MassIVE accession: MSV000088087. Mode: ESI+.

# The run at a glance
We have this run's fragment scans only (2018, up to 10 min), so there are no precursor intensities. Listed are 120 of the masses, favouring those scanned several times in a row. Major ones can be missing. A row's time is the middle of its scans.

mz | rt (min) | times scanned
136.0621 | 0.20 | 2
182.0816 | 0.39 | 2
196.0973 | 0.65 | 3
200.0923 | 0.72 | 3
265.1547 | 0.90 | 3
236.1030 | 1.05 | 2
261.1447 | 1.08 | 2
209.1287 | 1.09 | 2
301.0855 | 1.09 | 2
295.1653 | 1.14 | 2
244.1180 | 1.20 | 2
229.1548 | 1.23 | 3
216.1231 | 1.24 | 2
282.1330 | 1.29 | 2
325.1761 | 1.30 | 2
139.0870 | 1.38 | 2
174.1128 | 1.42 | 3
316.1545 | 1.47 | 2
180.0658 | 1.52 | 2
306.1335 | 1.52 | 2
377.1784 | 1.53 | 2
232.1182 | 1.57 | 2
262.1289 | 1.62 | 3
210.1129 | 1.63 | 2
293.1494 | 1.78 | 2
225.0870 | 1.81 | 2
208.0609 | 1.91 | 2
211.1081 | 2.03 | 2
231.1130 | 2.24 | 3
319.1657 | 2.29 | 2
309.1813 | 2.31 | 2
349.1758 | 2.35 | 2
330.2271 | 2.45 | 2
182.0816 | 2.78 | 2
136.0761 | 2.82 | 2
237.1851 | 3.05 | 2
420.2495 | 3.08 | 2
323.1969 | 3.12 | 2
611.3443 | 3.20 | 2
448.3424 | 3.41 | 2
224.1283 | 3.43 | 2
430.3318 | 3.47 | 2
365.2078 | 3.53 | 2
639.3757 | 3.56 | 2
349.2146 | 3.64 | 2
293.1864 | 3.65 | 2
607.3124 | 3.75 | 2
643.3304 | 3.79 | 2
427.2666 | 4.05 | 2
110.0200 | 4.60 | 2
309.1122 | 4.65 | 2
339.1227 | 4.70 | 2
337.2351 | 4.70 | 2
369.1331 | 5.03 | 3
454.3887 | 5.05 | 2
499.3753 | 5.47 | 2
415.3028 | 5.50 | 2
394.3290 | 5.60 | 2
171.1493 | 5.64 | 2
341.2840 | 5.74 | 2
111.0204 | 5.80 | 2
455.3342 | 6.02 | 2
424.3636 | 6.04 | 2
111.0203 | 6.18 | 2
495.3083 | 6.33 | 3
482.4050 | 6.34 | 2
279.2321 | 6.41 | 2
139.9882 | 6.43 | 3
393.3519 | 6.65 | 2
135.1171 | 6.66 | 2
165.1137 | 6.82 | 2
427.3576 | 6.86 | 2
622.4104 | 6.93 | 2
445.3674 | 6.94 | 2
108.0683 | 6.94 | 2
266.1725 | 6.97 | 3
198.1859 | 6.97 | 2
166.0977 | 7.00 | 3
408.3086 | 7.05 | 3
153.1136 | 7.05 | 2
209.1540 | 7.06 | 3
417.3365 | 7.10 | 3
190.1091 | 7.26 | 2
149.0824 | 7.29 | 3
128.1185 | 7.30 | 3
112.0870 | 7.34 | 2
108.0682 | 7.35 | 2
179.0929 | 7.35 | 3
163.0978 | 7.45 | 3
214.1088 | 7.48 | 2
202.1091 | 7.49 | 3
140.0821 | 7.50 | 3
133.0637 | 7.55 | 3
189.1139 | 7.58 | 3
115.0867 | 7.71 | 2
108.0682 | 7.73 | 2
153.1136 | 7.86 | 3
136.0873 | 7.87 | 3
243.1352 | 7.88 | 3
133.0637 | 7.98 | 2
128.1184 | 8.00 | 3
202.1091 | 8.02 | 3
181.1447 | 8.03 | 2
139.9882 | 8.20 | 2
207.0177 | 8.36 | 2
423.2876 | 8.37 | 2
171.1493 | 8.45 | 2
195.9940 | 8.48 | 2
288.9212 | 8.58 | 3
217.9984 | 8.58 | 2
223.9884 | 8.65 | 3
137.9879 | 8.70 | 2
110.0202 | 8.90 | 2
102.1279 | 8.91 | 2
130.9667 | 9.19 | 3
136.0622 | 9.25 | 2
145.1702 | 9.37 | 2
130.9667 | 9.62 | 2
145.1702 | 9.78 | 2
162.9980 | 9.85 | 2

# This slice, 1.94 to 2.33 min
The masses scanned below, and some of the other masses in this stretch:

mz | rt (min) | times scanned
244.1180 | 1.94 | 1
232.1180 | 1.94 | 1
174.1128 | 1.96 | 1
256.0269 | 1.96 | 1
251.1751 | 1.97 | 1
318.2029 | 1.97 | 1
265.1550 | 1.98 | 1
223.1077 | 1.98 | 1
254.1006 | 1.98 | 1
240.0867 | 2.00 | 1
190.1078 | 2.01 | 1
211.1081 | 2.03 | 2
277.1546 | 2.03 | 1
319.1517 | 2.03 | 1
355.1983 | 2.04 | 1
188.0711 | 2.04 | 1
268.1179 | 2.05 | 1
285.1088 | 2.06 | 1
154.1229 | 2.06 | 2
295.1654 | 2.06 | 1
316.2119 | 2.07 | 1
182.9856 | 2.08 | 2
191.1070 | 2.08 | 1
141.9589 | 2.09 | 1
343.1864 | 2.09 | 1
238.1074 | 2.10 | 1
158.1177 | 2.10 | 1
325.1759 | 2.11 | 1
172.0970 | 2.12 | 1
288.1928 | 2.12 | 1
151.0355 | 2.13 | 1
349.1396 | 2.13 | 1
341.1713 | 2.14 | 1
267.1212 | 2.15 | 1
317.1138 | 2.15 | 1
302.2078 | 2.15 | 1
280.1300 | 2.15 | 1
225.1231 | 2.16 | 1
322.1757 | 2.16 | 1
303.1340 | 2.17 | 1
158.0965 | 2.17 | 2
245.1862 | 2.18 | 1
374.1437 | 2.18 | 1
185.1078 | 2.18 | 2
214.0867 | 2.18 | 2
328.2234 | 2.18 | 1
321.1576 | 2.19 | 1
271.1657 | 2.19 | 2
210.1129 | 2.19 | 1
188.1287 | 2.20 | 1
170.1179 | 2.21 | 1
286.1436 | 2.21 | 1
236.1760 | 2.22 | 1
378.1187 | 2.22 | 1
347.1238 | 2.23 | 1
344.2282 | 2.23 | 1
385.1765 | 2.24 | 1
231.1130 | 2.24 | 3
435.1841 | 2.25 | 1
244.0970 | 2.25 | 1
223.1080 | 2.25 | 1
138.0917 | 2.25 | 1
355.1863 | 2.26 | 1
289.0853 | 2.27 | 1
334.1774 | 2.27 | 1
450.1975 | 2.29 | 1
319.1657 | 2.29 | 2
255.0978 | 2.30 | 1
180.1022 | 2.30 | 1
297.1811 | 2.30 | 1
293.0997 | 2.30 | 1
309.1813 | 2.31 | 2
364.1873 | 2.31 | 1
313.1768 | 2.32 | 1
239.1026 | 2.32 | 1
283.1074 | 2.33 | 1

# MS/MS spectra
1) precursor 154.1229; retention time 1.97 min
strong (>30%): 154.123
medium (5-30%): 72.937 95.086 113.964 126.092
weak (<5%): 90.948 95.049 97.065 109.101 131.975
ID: Ion formula probably C9H16NO+.

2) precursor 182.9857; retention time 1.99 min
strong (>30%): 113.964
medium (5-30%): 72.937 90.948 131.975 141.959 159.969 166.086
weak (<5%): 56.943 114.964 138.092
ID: Likely inorganic or metal-containing ion.

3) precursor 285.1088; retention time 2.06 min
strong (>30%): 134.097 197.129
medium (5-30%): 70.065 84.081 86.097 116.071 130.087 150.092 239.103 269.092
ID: Precursor loses CH2O2 to 239.103. Ranked ion formulas (unconfirmed): C12H17N2O6+ 0.70. If right, neutral C12H16N2O6, [M+H]+. Under C12H17N2O6+: peaks explained: 239.103 C11H15N2O4+, 197.129 C10H17N2O2+, 150.092 C9H12NO+, 134.097 C9H12N+, 130.087 C6H12NO2+, 116.071 C5H10NO2+, 86.097 C5H12N+, 84.081 C5H10N+, 70.065 C4H8N+. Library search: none.

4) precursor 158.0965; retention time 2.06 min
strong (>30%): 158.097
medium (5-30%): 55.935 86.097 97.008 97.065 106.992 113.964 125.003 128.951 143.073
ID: Ion formula C11H12N+; adduct and structure open. May be an in-source fragment.

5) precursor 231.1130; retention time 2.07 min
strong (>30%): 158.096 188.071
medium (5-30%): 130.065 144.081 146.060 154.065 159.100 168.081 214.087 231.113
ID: C13H14N2O2, seen as [M+H]+. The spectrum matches Tetrahydroharman-3-carboxylic acid, CC1NC(C(=O)O)Cc2c1[nH]c1ccccc21 (MSI level 2). Compound class: Alkaloids and derivatives > Harmala alkaloids.
Peak formulas, by exact mass: 231.113: C13H15N2O2+ (precursor) | 214.087: C13H12NO2+ (loss of NH3) | 188.071: C11H10NO2+ (loss of C2H5N) | 168.081: C12H10N+ (loss of CH5NO2) | 158.096: C11H12N+ (loss of C2H3NO2) | 154.065: C11H8N+ (loss of C2H7NO2) | 146.060: C9H8NO+ (loss of C4H7NO) | 144.081: C10H10N+ (loss of C3H5NO2) | 130.065: C9H8N+ indolylmethyl (quinolinium)

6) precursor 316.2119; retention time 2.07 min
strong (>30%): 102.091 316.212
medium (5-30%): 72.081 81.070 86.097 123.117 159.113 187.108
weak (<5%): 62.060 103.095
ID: C16H30NO5+; most likely C16H29NO5 as [M+H]+. No structure assigned. A better scan would help confirm this.
Possible structures for C16H29NO5 [M+H]+ (probability): 9% COC(=O)CCC(=O)OCCN1C(C)(C)CC(O)CC1(C)C | 3% CC1(C)CC(OC(=O)CCCC(=O)O)CC(C)(C)N1CCO (in silico) | 88% none of these
Peak formulas, by exact mass: 316.212: C16H30NO5+ (precursor) | 123.117: C9H15+ | 102.091: C5H12NO+ | 86.097: C5H12N+ | 81.070: C6H9+ | 72.081: C4H10N+ | 62.060: C2H8NO+

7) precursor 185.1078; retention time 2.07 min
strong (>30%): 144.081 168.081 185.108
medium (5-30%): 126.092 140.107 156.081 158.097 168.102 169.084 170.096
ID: Ion formula C12H13N2+; adduct and structure open.
Peak formulas, by exact mass: 185.108: C12H13N2+ (precursor) | 168.081: C12H10N+ (loss of NH3) | 158.097: C11H12N+ (loss of HCN) | 156.081: C11H10N+ (loss of CH3N) | 144.081: C10H10N+ (loss of C2H3N)

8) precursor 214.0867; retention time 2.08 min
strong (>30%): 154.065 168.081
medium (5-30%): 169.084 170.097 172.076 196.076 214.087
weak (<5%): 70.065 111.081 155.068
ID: Comes out with scan 5, and together they fit one molecule, C13H14N2O2, as [M+H]+ there and [M+H-NH3]+ here. That would make the ion C13H12NO2+.
Peak formulas, by exact mass: 214.087: C13H12NO2+ (precursor) | 196.076: C13H10NO+ (loss of H2O) | 172.076: C11H10NO+ (loss of C2H2O) | 170.097: C12H12N+ (loss of CO2) | 168.081: C12H10N+ (loss of CH2O2) | 154.065: C11H8N+ (loss of C2H4O2)

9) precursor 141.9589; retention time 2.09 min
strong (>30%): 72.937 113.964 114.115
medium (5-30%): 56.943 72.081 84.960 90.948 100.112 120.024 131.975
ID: Likely inorganic or metal-containing ion.

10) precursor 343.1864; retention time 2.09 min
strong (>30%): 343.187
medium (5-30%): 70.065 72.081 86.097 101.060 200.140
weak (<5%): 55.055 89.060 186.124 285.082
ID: Ion formula probably C16H27N2O6+. Another ion of the same compound would help confirm this.
Peak formulas, by exact mass: 343.187: C16H27N2O6+ (precursor) | 101.060: C5H9O2+ | 89.060: C4H9O2+ | 86.097: C5H12N+ | 72.081: C4H10N+ | 70.065: C4H8N+ | 55.055: C4H7+

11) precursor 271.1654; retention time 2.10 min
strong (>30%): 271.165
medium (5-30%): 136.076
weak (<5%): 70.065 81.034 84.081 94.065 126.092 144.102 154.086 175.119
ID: Ion formula probably C13H23N2O4+.
Peak formulas, by exact mass: 271.165: C13H23N2O4+ (precursor) | 154.086: C8H12NO2+ | 144.102: C7H14NO2+ | 136.076: C8H10NO+ | 126.092: C7H12NO+ | 94.065: C6H8N+ | 84.081: C5H10N+ | 81.034: C5H5O+ | 70.065: C4H8N+

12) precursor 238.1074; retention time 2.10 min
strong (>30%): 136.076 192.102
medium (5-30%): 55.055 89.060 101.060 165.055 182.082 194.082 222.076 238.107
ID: [M+H]+ of C12H15NO4; best candidate, uncertain: 3-(4-hydroxyphenyl)-2-(propanoylamino)propanoic acid, CCC(=O)NC(Cc1ccc(O)cc1)C(=O)O. Class: Carboxylic acids and derivatives.
Possible structures for C12H15NO4 [M+H]+ (probability): 56% 3-(4-hydroxyphenyl)-2-(propanoylamino)propanoic acid, CCC(=O)NC(Cc1ccc(O)cc1)C(=O)O | 44% none of these
Peak formulas, by exact mass: 238.107: C12H16NO4+ (precursor) | 222.076: C11H12NO4+ (loss of CH4) | 194.082: C10H12NO3+ (loss of C2H4O) | 192.102: C11H14NO2+ (loss of CH2O2) | 182.082: C9H12NO3+ (loss of C3H4O) | 165.055: C9H9O3+ (loss of C3H7NO) | 136.076: C8H10NO+ | 101.060: C5H9O2+ | 89.060: C4H9O2+ | 55.055: C4H7+

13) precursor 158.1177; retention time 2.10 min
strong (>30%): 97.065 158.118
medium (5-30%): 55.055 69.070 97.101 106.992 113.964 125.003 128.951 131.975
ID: C8H16NO2+; most likely C8H15NO2 as [M+H]+. No structure assigned.
Peak formulas, by exact mass: 158.118: C8H16NO2+ (precursor) | 97.101: C7H13+ (loss of CH3NO2) | 97.065: C6H9O+ (loss of C2H7NO) | 69.070: C5H9+ (loss of C3H7NO2) | 55.055: C4H7+

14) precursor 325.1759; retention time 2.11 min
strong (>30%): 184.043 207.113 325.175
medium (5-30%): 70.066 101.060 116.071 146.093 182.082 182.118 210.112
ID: Ion formula probably C16H25N2O5+.
Peak formulas, by exact mass: 325.175: C16H25N2O5+ (precursor) | 210.112: C11H16NO3+ | 207.113: C11H15N2O2+ | 182.118: C10H16NO2+ | 182.082: C9H12NO3+ | 116.071: C5H10NO2+ | 101.060: C5H9O2+ | 70.066: C4H8N+

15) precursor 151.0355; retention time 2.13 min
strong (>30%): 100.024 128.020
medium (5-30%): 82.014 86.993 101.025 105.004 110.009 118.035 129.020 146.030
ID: Likely magnesium adduct ion: MgC5H7N2O2+.

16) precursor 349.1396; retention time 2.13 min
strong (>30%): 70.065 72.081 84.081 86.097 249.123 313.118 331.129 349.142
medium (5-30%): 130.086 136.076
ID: C17H21N2O6+; most likely C17H20N2O6 as [M+H]+. No structure assigned.
Peak formulas, by exact mass: 349.142: C17H21N2O6+ (precursor) | 331.129: C17H19N2O5+ (loss of H2O) | 313.118: C17H17N2O4+ (loss of 2 H2O) | 249.123: C13H17N2O3+ | 136.076: C8H10NO+ | 130.086: C6H12NO2+ | 86.097: C5H12N+ | 84.081: C5H10N+ | 72.081: C4H10N+ | 70.065: C4H8N+

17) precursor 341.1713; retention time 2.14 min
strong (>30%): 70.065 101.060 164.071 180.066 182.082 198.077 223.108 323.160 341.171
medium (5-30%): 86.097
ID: Ion formula probably C16H25N2O6+.
Peak formulas, by exact mass: 341.171: C16H25N2O6+ (precursor) | 323.160: C16H23N2O5+ (loss of H2O) | 223.108: C11H15N2O3+ | 198.077: C9H12NO4+ | 182.082: C9H12NO3+ | 180.066: C9H10NO3+ | 164.071: C9H10NO2+ | 101.060: C5H9O2+ | 86.097: C5H12N+ | 70.065: C4H8N+

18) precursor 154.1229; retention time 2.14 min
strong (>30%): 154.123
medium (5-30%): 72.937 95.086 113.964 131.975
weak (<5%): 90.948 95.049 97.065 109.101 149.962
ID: Ion formula probably C9H16NO+.

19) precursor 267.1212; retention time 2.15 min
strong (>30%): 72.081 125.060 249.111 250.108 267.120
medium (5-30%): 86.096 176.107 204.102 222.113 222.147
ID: Precursor loses H2O to 249.111. Low-mass fragments fit 125.060 C7H9O2+, 86.096 C5H12N+, 72.081 C4H10N+. Commonly read as 86.096 (leucine or isoleucine immonium), though other structures fit. Formula: undetermined. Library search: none.

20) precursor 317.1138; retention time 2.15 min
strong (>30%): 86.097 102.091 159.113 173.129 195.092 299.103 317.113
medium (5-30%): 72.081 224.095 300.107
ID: Ion formula probably C16H17N2O5+.

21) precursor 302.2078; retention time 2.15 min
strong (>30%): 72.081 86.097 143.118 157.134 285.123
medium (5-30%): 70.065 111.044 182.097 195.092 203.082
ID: C14H28N3O4+; most likely C14H27N3O4 as [M+H]+. No structure assigned.
Peak formulas, by exact mass: 157.134: C8H17N2O+ | 143.118: C7H15N2O+ | 111.044: C6H7O2+ | 86.097: C5H12N+ | 72.081: C4H10N+ | 70.065: C4H8N+

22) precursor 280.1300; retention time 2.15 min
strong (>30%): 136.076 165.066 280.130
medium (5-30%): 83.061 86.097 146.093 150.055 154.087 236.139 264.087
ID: Precursor loses CO2 to 236.139. Ranked ion formulas (unconfirmed): C13H18N3O4+ 0.63. If right, neutral C13H17N3O4, [M+H]+. Under C13H18N3O4+: fragments: 236.139 C12H18N3O2+, 165.066 C8H9N2O2+, 154.087 C8H12NO2+, 150.055 C8H8NO2+, 146.093 C5H12N3O2+, 136.076 C8H10NO+, 86.097 C5H12N+, 83.061 C4H7N2+. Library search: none.

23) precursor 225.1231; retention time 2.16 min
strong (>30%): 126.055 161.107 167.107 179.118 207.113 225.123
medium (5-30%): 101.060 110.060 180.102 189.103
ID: Ion formula C11H17N2O3+; adduct and structure open. A better scan would help confirm this.
Peak formulas, by exact mass: 225.123: C11H17N2O3+ (precursor) | 207.113: C11H15N2O2+ (loss of H2O) | 189.103: C11H13N2O+ (loss of 2 H2O) | 180.102: C10H14NO2+ (loss of CH3NO) | 179.118: C10H15N2O+ (loss of CH2O2) | 167.107: C10H15O2+ (loss of CH2N2O) | 161.107: C10H13N2+ (loss of CH2O2 + H2O) | 126.055: C6H8NO2+ (loss of C5H9NO) | 110.060: C6H8NO+ | 101.060: C5H9O2+

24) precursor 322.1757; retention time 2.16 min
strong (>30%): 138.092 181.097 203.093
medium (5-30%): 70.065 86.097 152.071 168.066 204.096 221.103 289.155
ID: C16H24N3O4+; most likely C16H23N3O4 as [M+H]+. No structure assigned. A better scan would help confirm this.
Peak formulas, by exact mass: 181.097: C9H13N2O2+ | 168.066: C8H10NO3+ | 152.071: C8H10NO2+ | 138.092: C8H12NO+ | 86.097: C5H12N+ | 70.065: C4H8N+

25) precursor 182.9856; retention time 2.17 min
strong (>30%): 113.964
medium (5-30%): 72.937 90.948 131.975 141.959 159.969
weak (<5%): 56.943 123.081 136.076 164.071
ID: Likely inorganic or metal-containing ion.

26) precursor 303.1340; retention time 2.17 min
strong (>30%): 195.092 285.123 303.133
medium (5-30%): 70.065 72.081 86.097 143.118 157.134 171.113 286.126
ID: [M+H]+ of C16H18N2O4; best candidate, uncertain: Aspergillspin B, OCC(O)C(O)CC(O)c1nccc2c1[nH]c1ccccc12.
Possible structures for C16H18N2O4 [M+H]+ (probability): 51% Aspergillspin B, OCC(O)C(O)CC(O)c1nccc2c1[nH]c1ccccc12 | 49% none of these
Peak formulas, by exact mass: 303.133: C16H19N2O4+ (precursor) | 285.123: C16H17N2O3+ (loss of H2O) | 195.092: C13H11N2+ | 171.113: C8H15N2O2+ | 86.097: C5H12N+ | 72.081: C4H10N+ | 70.065: C4H8N+

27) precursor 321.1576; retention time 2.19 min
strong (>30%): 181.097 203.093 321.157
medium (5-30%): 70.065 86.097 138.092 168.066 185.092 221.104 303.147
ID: Precursor loses H2O to 303.147. Low-mass fragments fit 168.066 C8H10NO3+, 138.092 C8H12NO+, 86.097 C5H12N+, 70.065 C4H8N+. Commonly read as 86.097 (leucine or isoleucine immonium), 70.065 (proline immonium), though other structures fit. Formula: undetermined. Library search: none.

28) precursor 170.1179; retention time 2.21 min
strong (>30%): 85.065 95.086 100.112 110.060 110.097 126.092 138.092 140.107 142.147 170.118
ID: C9H16NO2+; most likely C9H15NO2 as [M+H]+. No structure assigned.
Peak formulas, by exact mass: 170.118: C9H16NO2+ (precursor) | 140.107: C8H14NO+ (loss of CH2O) | 138.092: C8H12NO+ (loss of CH4O) | 126.092: C7H12NO+ (loss of C2H4O) | 110.097: C7H12N+ (loss of C2H4O2) | 110.060: C6H8NO+ (loss of C3H8O) | 100.112: C6H14N+ (loss of C3H2O2) | 95.086: C7H11+ (loss of C2H5NO2) | 85.065: C5H9O+ (loss of C4H7NO)

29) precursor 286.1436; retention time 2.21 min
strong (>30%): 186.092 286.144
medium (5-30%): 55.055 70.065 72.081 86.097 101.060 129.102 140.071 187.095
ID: Ion formula C17H20NO3+; adduct and structure open.
Peak formulas, by exact mass: 286.144: C17H20NO3+ (precursor) | 186.092: C12H12NO+ | 140.071: C7H10NO2+ | 101.060: C5H9O2+ | 86.097: C5H12N+ | 72.081: C4H10N+ | 70.065: C4H8N+ | 55.055: C4H7+

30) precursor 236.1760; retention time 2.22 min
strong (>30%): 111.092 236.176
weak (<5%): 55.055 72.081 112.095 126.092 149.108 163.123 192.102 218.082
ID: Ion formula C13H22N3O+; adduct and structure open.
Peak formulas, by exact mass: 236.176: C13H22N3O+ (precursor) | 163.123: C10H15N2+ (loss of C3H7NO) | 149.108: C9H13N2+ (loss of C4H9NO) | 126.092: C7H12NO+ | 111.092: C6H11N2+ | 72.081: C4H10N+ | 55.055: C4H7+

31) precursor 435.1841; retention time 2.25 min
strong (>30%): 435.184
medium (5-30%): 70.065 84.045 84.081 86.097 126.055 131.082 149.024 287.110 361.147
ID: Low-mass fragments fit 131.082 C5H11N2O2+, 126.055 C6H8NO2+, 86.097 C5H12N+, 84.081 C5H10N+, 84.045 C4H6NO+, 70.065 C4H8N+. Commonly read as 86.097 (leucine or isoleucine immonium), 84.081 (lysine or pipecolate immonium), 84.045 (glutamate or glutamine fragment), though other structures fit. Formula: undetermined. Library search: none.

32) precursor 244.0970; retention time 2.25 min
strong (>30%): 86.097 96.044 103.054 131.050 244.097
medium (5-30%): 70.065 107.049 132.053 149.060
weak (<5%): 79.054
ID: Ion formula probably C14H14NO3+.
Possible structures for C14H14NO3 [M]+ (probability): 46% 2-(3-hydroxypyridin-1-ium-1-yl)-3-phenylpropanoate, O=C(O)C(Cc1ccccc1)[n+]1cccc(O)c1 | 54% none of these
Peak formulas, by exact mass: 244.097: C14H14NO3+ (precursor) | 149.060: C9H9O2+ (loss of C5H5NO) | 131.050: C9H7O+ | 107.049: C7H7O+ | 103.054: C8H7+ | 96.044: C5H6NO+ | 79.054: C6H7+ | 70.065: C4H8N+

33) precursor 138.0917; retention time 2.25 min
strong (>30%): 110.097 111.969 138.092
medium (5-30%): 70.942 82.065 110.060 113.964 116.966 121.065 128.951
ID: Ion formula probably C8H12NO+. A better scan would help confirm this.

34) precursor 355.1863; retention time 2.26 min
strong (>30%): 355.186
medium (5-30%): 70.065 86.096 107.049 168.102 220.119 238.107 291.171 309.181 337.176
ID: C17H27N2O6+; most likely C17H26N2O6 as [M+H]+. No structure assigned.
Possible structures for C17H26N2O6 [M+H]+ (probability): 28% CC(C)CC1C(=O)N2CCCC2C2(O)OC(C(=O)O)(C(C)C)C(=O)N12 | 8% CC(CC(C)C(=O)N1CCCC1C(=O)O)C(=O)N1CCCC1C(=O)O | 3% CC(C)(CC(=O)N1CCCC1C(=O)O)CC(=O)N1CCCC1C(=O)O | 3% O=C(O)C1CCCN1C(=O)CCCCCC(=O)N1CCCC1C(=O)O (in silico) | 58% none of these
Peak formulas, by exact mass: 355.186: C17H27N2O6+ (precursor) | 337.176: C17H25N2O5+ (loss of H2O) | 309.181: C16H25N2O4+ (loss of CH2O2) | 291.171: C16H23N2O3+ (loss of CH2O2 + H2O) | 238.107: C12H16NO4+ | 220.119: C9H18NO5+ | 168.102: C9H14NO2+ | 107.049: C7H7O+ | 86.096: C5H12N+ | 70.065: C4H8N+

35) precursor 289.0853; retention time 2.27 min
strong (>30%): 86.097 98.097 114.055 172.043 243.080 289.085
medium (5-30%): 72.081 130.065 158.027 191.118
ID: C11H17N2O5S+; most likely C11H16N2O5S as [M+H]+. No structure assigned.
Peak formulas, by exact mass: 289.085: C11H17N2O5S+ (precursor) | 243.080: C10H15N2O3S+ (loss of CH2O2) | 191.118: C11H15N2O+ (loss of H2O4S) | 172.043: C7H10NO2S+ | 158.027: C6H8NO2S+ | 130.065: C9H8N+ | 114.055: C5H8NO2+ | 98.097: C6H12N+ | 86.097: C5H12N+ | 72.081: C4H10N+

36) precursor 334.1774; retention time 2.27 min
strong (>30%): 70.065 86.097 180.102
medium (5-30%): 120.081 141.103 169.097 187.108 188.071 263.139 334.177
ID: Tentatively Ala-Phe-Pro, CC(N)C(=O)NC(Cc1ccccc1)C(=O)N1CCCC1C(=O)O or a related isomer (C17H23N3O4, [M+H]+).
Possible structures for C17H23N3O4 [M+H]+ (probability): 19% Ala-Phe-Pro, CC(N)C(=O)NC(Cc1ccccc1)C(=O)N1CCCC1C(=O)O | 5% Ala-Pro-Phe, CC(N)C(=O)N1CCCC1C(=O)NC(Cc1ccccc1)C(=O)O | 76% none of these
Peak formulas, by exact mass: 334.177: C17H24N3O4+ (precursor) | 263.139: C14H19N2O3+ (loss of C3H5NO) | 188.071: C11H10NO2+ | 187.108: C8H15N2O3+ | 180.102: C10H14NO2+ | 169.097: C8H13N2O2+ | 141.103: C7H13N2O+ | 120.081: C8H10N+ | 86.097: C5H12N+ | 70.065: C4H8N+

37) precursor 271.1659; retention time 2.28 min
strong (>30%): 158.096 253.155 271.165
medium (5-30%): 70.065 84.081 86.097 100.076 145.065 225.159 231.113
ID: Ion formula probably C13H23N2O4+.
Peak formulas, by exact mass: 271.165: C13H23N2O4+ (precursor) | 253.155: C13H21N2O3+ (loss of H2O) | 225.159: C12H21N2O2+ (loss of CH2O2) | 158.096: C11H12N+ | 145.065: C10H9O+ | 100.076: C5H10NO+ | 86.097: C5H12N+ | 84.081: C5H10N+ | 70.065: C4H8N+

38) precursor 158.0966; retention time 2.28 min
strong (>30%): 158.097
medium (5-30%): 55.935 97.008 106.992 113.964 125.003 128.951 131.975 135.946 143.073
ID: Ion formula probably C11H12N+. May be an in-source fragment.

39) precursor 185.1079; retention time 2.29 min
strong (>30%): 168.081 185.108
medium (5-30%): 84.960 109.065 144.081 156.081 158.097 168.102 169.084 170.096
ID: C12H13N2+; most likely C12H12N2 as [M+H]+. No structure assigned.
Possible structures for C12H12N2 [M+H]+ (probability): 21% 1-methylidene-2,3,4,9-tetrahydropyrido[3,4-b]indole, C=C1NCCc2c1[nH]c1ccccc21 | 79% none of these
Peak formulas, by exact mass: 185.108: C12H13N2+ (precursor) | 168.081: C12H10N+ (loss of NH3) | 158.097: C11H12N+ (loss of HCN) | 156.081: C11H10N+ (loss of CH3N) | 144.081: C10H10N+ (loss of C2H3N)

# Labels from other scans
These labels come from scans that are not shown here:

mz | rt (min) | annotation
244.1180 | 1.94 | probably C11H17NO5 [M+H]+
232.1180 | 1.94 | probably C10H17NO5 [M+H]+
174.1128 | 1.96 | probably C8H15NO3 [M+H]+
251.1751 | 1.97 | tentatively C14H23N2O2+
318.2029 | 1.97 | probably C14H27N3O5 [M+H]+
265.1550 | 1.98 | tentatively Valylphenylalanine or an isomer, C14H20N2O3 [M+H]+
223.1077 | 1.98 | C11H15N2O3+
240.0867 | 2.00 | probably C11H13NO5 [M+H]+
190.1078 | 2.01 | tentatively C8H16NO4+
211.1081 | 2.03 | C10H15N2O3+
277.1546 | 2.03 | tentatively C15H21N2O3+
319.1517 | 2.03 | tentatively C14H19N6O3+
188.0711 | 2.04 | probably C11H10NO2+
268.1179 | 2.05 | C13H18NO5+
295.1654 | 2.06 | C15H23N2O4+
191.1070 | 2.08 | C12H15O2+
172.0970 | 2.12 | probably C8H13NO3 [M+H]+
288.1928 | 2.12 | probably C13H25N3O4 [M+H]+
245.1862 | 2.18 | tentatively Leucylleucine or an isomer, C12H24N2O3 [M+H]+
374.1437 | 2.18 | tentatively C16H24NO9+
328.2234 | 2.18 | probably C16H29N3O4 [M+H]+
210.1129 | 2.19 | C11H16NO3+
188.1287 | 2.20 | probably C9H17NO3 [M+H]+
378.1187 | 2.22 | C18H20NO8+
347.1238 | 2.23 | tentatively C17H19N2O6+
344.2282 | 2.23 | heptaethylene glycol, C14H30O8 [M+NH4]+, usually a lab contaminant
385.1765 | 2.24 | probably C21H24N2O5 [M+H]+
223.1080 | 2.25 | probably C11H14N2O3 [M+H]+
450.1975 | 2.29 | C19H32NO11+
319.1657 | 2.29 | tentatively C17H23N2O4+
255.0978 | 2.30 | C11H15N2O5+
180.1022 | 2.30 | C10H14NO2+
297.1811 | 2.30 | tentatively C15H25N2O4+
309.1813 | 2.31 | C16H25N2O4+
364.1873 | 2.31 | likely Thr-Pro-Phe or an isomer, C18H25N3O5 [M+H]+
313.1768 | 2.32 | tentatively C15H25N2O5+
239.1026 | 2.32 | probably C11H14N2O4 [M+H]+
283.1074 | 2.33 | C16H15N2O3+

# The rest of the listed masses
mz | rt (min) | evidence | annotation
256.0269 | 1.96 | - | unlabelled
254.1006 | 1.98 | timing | probably [M+Na]+ of the molecule that gives 232.1180 (C10H17NO5)
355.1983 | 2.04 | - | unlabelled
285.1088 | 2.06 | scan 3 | unlabelled
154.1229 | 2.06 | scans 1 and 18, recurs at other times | tentatively C9H16NO+ (perhaps background, or a peak's tail)
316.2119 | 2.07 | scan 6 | probably C16H29NO5 [M+H]+
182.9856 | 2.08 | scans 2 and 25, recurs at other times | probably an inorganic or metal-containing ion (perhaps background, or a peak's tail)
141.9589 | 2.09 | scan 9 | probably an inorganic or metal-containing ion
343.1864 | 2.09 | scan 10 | tentatively C16H27N2O6+
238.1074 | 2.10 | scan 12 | tentatively 3-(4-hydroxyphenyl)-2-(propanoylamino)propanoic acid, C12H15NO4 [M+H]+
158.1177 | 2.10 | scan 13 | probably C8H15NO2 [M+H]+
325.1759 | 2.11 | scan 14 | tentatively C16H25N2O5+
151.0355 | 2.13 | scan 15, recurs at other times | probably a magnesium adduct ion (perhaps background, or a peak's tail)
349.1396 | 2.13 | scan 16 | probably C17H20N2O6 [M+H]+
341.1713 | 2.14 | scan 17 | tentatively C16H25N2O6+
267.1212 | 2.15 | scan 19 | unlabelled
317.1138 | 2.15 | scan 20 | tentatively C16H17N2O5+
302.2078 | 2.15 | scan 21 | probably C14H27N3O4 [M+H]+
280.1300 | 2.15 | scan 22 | unlabelled
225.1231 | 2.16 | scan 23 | probably C11H17N2O3+
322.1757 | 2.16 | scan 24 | probably C16H23N3O4 [M+H]+
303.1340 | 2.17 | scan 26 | tentatively Aspergillspin B, C16H18N2O4 [M+H]+
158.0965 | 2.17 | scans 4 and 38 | probably C11H12N+
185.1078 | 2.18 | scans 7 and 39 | probably C12H12N2 [M+H]+
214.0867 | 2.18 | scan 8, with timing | probably [M+H-NH3]+ of the molecule that gives 231.1130 (putatively Tetrahydroharman-3-carboxylic acid)
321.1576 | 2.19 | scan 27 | unlabelled
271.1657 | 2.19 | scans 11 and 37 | tentatively C13H23N2O4+
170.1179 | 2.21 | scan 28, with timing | probably [M+H-H2O]+ of the molecule that gives 188.1287 (C9H17NO3)
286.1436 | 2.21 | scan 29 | C17H20NO3+
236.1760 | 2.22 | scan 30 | C13H22N3O+
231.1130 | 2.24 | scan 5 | putatively Tetrahydroharman-3-carboxylic acid, C13H14N2O2 [M+H]+
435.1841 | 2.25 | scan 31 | unlabelled
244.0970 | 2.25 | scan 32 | tentatively C14H14NO3+
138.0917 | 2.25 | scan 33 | tentatively C8H12NO+
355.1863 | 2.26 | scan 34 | probably C17H26N2O6 [M+H]+
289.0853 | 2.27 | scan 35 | probably C11H16N2O5S [M+H]+
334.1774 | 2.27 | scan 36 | tentatively Ala-Phe-Pro or an isomer, C17H23N3O4 [M+H]+
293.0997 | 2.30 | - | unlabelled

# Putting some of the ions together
- At 1.94 min, 2 masses probably come from one molecule, C10H17NO5: 232.1180 [M+H]+ and 254.1006 [M+Na]+.
- At 2.20 min, 2 masses probably come from one molecule, C9H17NO3: 188.1287 [M+H]+ and 170.1179 [M+H-H2O]+.
- At 2.24 min, 2 masses probably come from one molecule, putatively Tetrahydroharman-3-carboxylic acid (C13H14N2O2): 231.1130 [M+H]+ and 214.0867 [M+H-NH3]+.